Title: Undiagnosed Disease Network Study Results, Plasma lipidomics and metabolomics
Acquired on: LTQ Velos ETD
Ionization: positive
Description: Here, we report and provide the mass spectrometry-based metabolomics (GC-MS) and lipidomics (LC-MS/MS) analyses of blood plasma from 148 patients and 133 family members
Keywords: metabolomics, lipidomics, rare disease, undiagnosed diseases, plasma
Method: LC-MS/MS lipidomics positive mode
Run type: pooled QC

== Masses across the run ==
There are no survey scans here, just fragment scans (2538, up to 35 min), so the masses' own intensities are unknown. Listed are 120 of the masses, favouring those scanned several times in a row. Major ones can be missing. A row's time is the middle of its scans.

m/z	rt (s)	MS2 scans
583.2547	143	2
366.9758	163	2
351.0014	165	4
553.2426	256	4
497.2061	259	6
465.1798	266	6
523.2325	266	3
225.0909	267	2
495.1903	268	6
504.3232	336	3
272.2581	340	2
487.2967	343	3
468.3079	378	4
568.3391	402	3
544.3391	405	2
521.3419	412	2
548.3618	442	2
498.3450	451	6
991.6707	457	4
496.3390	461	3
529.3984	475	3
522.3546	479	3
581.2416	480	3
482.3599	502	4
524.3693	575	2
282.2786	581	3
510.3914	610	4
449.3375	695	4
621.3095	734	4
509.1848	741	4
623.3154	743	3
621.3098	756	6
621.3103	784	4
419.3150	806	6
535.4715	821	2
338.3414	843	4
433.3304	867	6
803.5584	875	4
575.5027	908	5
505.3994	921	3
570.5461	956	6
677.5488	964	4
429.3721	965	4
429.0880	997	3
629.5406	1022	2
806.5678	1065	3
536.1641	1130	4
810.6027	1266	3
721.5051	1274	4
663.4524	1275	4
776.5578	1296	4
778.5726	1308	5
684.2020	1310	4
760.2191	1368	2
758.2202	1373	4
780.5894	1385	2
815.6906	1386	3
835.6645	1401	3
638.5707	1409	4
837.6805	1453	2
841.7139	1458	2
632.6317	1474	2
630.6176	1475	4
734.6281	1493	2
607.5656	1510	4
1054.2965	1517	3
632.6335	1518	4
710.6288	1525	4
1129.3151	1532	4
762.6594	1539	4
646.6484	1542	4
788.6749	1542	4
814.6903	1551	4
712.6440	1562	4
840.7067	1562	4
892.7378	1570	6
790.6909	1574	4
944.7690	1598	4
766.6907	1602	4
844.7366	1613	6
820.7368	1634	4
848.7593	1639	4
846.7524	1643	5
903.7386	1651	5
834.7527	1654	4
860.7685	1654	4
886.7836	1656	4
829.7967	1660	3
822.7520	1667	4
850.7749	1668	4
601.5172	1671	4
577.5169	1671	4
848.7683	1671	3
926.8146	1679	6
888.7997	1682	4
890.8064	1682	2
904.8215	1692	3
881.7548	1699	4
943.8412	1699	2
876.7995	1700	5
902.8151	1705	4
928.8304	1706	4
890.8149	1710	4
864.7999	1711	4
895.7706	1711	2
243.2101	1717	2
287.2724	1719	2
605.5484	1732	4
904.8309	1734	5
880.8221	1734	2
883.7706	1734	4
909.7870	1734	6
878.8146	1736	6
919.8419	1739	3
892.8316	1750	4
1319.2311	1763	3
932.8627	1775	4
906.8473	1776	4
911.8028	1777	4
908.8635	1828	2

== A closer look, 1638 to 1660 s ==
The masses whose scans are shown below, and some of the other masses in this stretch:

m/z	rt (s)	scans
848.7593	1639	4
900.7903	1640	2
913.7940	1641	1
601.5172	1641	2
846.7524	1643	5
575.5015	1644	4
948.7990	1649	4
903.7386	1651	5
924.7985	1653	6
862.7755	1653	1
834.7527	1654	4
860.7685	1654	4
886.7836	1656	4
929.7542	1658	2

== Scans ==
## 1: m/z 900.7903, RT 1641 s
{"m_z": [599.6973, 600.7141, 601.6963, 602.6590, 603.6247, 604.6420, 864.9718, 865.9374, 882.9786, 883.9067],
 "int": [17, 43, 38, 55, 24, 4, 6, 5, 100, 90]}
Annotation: Tentative composition C57H104NO6+. What was isolated is the M+2 isotope of that ion.

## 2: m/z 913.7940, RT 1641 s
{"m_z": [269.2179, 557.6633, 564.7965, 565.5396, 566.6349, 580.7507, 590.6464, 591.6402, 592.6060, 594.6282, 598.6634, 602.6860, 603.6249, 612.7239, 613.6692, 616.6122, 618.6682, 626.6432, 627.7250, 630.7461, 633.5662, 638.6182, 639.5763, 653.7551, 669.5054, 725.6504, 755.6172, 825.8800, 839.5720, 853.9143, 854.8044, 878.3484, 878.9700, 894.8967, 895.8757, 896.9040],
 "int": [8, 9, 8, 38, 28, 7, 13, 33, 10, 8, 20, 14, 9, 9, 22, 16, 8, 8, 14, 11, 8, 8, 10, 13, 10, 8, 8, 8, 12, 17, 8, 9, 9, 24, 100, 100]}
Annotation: Tentative composition C57H105N2O6+. Another ion of the same compound would help confirm this.

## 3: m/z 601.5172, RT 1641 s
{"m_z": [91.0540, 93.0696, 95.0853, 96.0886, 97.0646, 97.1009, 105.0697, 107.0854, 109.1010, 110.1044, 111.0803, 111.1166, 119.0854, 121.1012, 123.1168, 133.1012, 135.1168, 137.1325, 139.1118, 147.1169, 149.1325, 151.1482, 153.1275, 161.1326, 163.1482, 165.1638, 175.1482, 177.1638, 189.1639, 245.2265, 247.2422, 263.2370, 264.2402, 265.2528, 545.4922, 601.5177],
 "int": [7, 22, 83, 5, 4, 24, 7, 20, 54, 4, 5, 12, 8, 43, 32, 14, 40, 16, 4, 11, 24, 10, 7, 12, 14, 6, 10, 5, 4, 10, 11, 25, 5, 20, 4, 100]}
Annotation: Ion C39H69O4+, likely [M+H-H2O]+ of C39H70O5; structure open. (p = 0.84).
Fragment ions: 91.0540 C7H7+ | 93.0696 C7H9+ | 95.0853 C7H11+ | 97.0646 C6H9O+ | 97.1009 C7H13+ | 105.0697 C8H9+ | 107.0854 C8H11+ | 109.1010 C8H13+ | 111.0803 C7H11O+ | 111.1166 C8H15+ | 119.0854 C9H11+ | 121.1012 C9H13+ | 123.1168 C9H15+ | 133.1012 C10H13+ | 135.1168 C10H15+ | 137.1325 C10H17+ | 139.1118 C9H15O+ | 147.1169 C11H15+ | 149.1325 C11H17+ | 151.1482 C11H19+ | 153.1275 C10H17O+ | 161.1326 C12H17+ | 163.1482 C12H19+ | 165.1638 C12H21+ | 175.1482 C13H19+ | 177.1638 C13H21+ | 189.1639 C14H21+ | 245.2265 C18H29+ | 247.2422 C18H31+ | 263.2370 C18H31O+ | 265.2528 C18H33O+ | 545.4922 C36H65O3+ loss of C3H4O | 601.5177 C39H69O4+ precursor

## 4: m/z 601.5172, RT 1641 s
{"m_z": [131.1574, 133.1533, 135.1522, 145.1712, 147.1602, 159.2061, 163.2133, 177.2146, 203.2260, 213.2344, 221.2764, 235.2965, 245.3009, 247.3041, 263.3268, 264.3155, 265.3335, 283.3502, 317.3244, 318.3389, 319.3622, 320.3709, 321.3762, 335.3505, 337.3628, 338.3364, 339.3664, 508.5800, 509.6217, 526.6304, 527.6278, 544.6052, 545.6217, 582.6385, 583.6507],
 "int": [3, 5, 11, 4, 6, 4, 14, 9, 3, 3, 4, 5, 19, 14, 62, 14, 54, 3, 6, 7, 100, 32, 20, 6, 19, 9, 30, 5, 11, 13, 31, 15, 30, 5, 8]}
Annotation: Tentative composition C39H69O4+. This scan alone may not settle the call.

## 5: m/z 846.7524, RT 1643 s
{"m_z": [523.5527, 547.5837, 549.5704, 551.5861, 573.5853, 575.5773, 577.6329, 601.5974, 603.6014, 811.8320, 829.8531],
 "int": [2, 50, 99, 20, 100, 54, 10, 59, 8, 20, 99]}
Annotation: Composition C53H100NO6+; not identified further. This scan alone may not settle the call.

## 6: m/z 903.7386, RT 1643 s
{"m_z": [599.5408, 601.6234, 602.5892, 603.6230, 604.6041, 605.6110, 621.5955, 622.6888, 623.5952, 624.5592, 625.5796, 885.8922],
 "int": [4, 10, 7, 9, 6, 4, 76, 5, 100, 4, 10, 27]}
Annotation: Ion C57H100NaO6+, likely [M+Na]+ of C57H100O6; structure open. (p = 0.92). Class: Glycerolipids. This scan alone may not settle the call.
Fragment ions: 599.5408 C40H71O3+ | 601.6234 C40H82NaO+ | 623.5952 C40H79O4+

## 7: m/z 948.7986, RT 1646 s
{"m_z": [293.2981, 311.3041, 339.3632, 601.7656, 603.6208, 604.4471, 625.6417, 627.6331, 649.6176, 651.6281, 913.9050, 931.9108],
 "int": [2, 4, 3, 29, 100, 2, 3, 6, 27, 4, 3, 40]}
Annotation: Tentative composition C61H106NO6+. This scan alone may not settle the call.

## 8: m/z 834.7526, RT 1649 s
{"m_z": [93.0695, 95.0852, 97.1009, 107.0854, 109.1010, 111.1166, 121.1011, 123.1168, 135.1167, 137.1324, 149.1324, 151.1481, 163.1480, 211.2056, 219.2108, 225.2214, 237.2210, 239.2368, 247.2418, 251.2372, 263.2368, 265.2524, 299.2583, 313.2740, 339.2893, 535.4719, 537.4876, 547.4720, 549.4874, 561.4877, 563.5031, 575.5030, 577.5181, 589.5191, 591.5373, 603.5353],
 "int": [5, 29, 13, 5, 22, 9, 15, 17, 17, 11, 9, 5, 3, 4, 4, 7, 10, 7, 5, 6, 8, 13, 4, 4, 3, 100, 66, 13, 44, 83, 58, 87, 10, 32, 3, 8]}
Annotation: Level 3: TG 49:2 | C52H96O6 | [M+NH4]+.
Fragment ions: 93.0695 C7H9+ | 95.0852 C7H11+ | 97.1009 C7H13+ | 107.0854 C8H11+ | 109.1010 C8H13+ | 111.1166 C8H15+ | 121.1011 C9H13+ | 123.1168 C9H15+ | 135.1167 C10H15+ | 137.1324 C10H17+ | 149.1324 C11H17+ | 151.1481 C11H19+ | 211.2056 C14H27O+ | 219.2108 C16H27+ | 225.2214 C15H29O+ | 237.2210 C16H29O+ | 239.2368 C16H31O+ | 247.2418 C18H31+ | 251.2372 C17H31O+ | 263.2368 C18H31O+ | 265.2524 C18H33O+ | 535.4719 C34H63O4+ | 537.4876 C34H65O4+ | 547.4720 C35H63O4+ | 549.4874 C35H65O4+ | 561.4877 C36H65O4+ | 563.5031 C36H67O4+ | 575.5030 C37H67O4+ | 577.5181 C37H69O4+ | 589.5191 C38H69O4+ | 603.5353 C39H71O4+

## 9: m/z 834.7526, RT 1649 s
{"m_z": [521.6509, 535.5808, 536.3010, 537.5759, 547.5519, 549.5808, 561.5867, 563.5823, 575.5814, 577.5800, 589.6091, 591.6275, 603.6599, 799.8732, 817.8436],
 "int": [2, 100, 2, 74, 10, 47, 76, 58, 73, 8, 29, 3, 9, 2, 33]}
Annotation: Composition C52H100NO6+; not identified further. This scan alone may not settle the call.

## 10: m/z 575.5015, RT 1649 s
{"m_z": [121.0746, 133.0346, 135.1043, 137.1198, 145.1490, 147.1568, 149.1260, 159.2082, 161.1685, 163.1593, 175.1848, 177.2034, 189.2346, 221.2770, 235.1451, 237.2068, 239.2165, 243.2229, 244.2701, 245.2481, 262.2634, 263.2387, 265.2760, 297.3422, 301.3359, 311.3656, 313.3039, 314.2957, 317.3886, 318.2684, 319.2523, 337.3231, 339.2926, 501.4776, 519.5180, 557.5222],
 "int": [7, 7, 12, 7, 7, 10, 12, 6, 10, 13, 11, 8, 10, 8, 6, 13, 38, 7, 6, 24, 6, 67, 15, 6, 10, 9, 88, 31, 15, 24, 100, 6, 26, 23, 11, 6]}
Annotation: Composition C37H67O4+; not identified further. This scan alone may not settle the call.

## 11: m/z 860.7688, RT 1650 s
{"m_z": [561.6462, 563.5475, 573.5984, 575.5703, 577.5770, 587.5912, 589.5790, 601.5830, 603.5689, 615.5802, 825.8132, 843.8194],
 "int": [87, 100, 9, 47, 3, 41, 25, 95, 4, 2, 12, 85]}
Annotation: Composition C54H102NO6+; not identified further. This scan alone may not settle the call.

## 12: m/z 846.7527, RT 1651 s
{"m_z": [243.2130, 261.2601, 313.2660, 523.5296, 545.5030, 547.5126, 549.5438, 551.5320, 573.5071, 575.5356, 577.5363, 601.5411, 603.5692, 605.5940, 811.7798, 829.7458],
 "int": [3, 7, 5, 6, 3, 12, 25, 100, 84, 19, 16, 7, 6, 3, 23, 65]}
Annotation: Tentative composition C53H100NO6+.

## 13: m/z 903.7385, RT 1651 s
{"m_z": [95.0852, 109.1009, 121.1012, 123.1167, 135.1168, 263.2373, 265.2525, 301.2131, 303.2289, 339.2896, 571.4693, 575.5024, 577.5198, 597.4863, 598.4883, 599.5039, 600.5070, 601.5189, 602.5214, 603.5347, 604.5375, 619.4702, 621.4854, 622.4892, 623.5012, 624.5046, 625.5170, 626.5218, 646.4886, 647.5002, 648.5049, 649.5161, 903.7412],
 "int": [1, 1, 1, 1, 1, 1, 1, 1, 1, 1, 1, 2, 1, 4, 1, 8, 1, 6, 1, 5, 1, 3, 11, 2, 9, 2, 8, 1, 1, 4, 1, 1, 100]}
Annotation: Ion C57H100NaO6+, likely [M+Na]+ of C57H100O6; structure open. (p = 0.94). Class: Glycerolipids.
Fragment ions: 95.0852 C7H11+ | 109.1009 C8H13+ | 121.1012 C9H13+ | 123.1167 C9H15+ | 135.1168 C10H15+ | 263.2373 C18H31O+ | 265.2525 C18H33O+ | 301.2131 C18H30NaO2+ | 303.2289 C18H32NaO2+ | 339.2896 C21H39O3+ | 577.5198 C37H69O4+ | 599.5039 C39H67O4+ | 601.5189 C39H69O4+ | 603.5347 C39H71O4+ | 619.4702 C39H64NaO4+ | 647.5002 C41H68NaO4+ | 903.7412 C57H100NaO6+ precursor

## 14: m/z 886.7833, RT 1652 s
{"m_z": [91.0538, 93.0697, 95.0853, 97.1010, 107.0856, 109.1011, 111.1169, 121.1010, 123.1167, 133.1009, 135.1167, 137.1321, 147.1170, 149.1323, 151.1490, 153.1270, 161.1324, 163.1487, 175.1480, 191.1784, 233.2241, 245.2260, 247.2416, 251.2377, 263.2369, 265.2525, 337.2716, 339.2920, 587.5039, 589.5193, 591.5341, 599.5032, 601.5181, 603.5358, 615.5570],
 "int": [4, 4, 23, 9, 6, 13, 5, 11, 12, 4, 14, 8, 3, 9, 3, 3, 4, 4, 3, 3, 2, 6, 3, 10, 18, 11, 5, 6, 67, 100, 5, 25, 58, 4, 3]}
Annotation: [M+NH4]+ of TG 53:4, C56H100O6 (rule-based lipid annotation).
Fragment ions: 91.0538 C7H7+ | 93.0697 C7H9+ | 95.0853 C7H11+ | 97.1010 C7H13+ | 107.0856 C8H11+ | 109.1011 C8H13+ | 111.1169 C8H15+ | 121.1010 C9H13+ | 123.1167 C9H15+ | 133.1009 C10H13+ | 135.1167 C10H15+ | 137.1321 C10H17+ | 149.1323 C11H17+ | 245.2260 C18H29+ | 251.2377 C17H31O+ | 263.2369 C18H31O+ | 265.2525 C18H33O+ | 587.5039 C38H67O4+ | 589.5193 C38H69O4+ | 591.5341 C38H71O4+ | 599.5032 C39H67O4+ | 601.5181 C39H69O4+

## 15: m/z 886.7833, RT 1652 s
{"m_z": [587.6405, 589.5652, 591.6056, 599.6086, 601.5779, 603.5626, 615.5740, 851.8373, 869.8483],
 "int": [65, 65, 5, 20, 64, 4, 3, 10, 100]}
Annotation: Tentative composition C56H104NO6+.

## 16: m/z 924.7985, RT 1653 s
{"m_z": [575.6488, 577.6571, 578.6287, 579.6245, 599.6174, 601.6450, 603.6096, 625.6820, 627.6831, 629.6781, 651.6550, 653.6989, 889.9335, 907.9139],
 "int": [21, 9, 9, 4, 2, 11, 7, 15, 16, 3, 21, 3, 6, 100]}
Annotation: Tentative composition C59H106NO6+. Much of the strong signal is not assigned to this ion.

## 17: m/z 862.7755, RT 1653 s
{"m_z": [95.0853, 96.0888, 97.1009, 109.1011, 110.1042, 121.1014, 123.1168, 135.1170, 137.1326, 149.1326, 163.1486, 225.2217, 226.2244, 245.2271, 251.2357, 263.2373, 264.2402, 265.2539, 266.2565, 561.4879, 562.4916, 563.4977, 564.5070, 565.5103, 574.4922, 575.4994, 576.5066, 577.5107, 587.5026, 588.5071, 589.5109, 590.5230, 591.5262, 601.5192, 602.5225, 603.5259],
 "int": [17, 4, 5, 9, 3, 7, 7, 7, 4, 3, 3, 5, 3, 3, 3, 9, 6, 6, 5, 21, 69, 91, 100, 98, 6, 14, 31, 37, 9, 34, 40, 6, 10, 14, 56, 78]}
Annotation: Tentative composition C54H102NO6+. What was isolated is the M+2 isotope of that ion.

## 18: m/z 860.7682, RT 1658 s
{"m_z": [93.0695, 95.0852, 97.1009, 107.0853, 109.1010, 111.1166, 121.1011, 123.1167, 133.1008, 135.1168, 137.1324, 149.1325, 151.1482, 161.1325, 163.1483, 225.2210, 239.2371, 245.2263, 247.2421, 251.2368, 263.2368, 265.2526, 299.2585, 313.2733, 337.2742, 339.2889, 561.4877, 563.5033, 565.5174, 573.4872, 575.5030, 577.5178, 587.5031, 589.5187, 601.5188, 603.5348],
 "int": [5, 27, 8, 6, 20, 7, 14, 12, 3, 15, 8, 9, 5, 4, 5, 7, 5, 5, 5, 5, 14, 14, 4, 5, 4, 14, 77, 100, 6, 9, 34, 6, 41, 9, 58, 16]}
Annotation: [M+NH4]+ of TG 51:3, C54H98O6 (rule-based lipid annotation). Only the total of carbons and double bonds is known.
Fragment ions: 93.0695 C7H9+ | 95.0852 C7H11+ | 97.1009 C7H13+ | 107.0853 C8H11+ | 109.1010 C8H13+ | 111.1166 C8H15+ | 121.1011 C9H13+ | 123.1167 C9H15+ | 135.1168 C10H15+ | 137.1324 C10H17+ | 149.1325 C11H17+ | 151.1482 C11H19+ | 163.1483 C12H19+ | 225.2210 C15H29O+ | 239.2371 C16H31O+ | 245.2263 C18H29+ | 247.2421 C18H31+ | 251.2368 C17H31O+ | 263.2368 C18H31O+ | 265.2526 C18H33O+ | 313.2733 C19H37O3+ | 337.2742 C21H37O3+ | 339.2889 C21H39O3+ | 561.4877 C36H65O4+ | 563.5033 C36H67O4+ | 565.5174 C36H69O4+ | 573.4872 C37H65O4+ | 575.5030 C37H67O4+ | 577.5178 C37H69O4+ | 587.5031 C38H67O4+ | 589.5187 C38H69O4+ | 601.5188 C39H69O4+ | 603.5348 C39H71O4+

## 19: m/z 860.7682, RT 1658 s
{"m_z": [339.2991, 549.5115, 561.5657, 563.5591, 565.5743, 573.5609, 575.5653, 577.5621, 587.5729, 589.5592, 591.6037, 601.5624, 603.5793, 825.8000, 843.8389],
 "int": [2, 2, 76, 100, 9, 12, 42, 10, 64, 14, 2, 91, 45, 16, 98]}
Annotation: Tentative composition C54H102NO6+.

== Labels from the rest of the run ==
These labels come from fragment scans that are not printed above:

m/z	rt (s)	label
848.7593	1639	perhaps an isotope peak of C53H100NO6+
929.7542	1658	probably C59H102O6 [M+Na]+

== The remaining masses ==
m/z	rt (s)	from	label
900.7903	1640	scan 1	perhaps an isotope peak of C57H104NO6+
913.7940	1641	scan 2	tentatively C57H105N2O6+
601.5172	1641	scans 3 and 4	probably C39H70O5 [M+H-H2O]+
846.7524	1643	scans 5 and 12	probably C53H100NO6+
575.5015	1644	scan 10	probably C37H67O4+
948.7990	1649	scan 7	tentatively C61H106NO6+
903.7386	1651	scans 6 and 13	probably C57H100O6 [M+Na]+
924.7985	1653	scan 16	tentatively C59H106NO6+ (the spectrum may be mixed)
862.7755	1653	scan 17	perhaps an isotope peak of C54H102NO6+
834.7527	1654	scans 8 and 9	TG 49:2, C52H96O6 [M+NH4]+
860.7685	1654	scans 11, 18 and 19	TG 51:3, C54H98O6 [M+NH4]+
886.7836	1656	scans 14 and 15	TG 53:4, C56H100O6 [M+NH4]+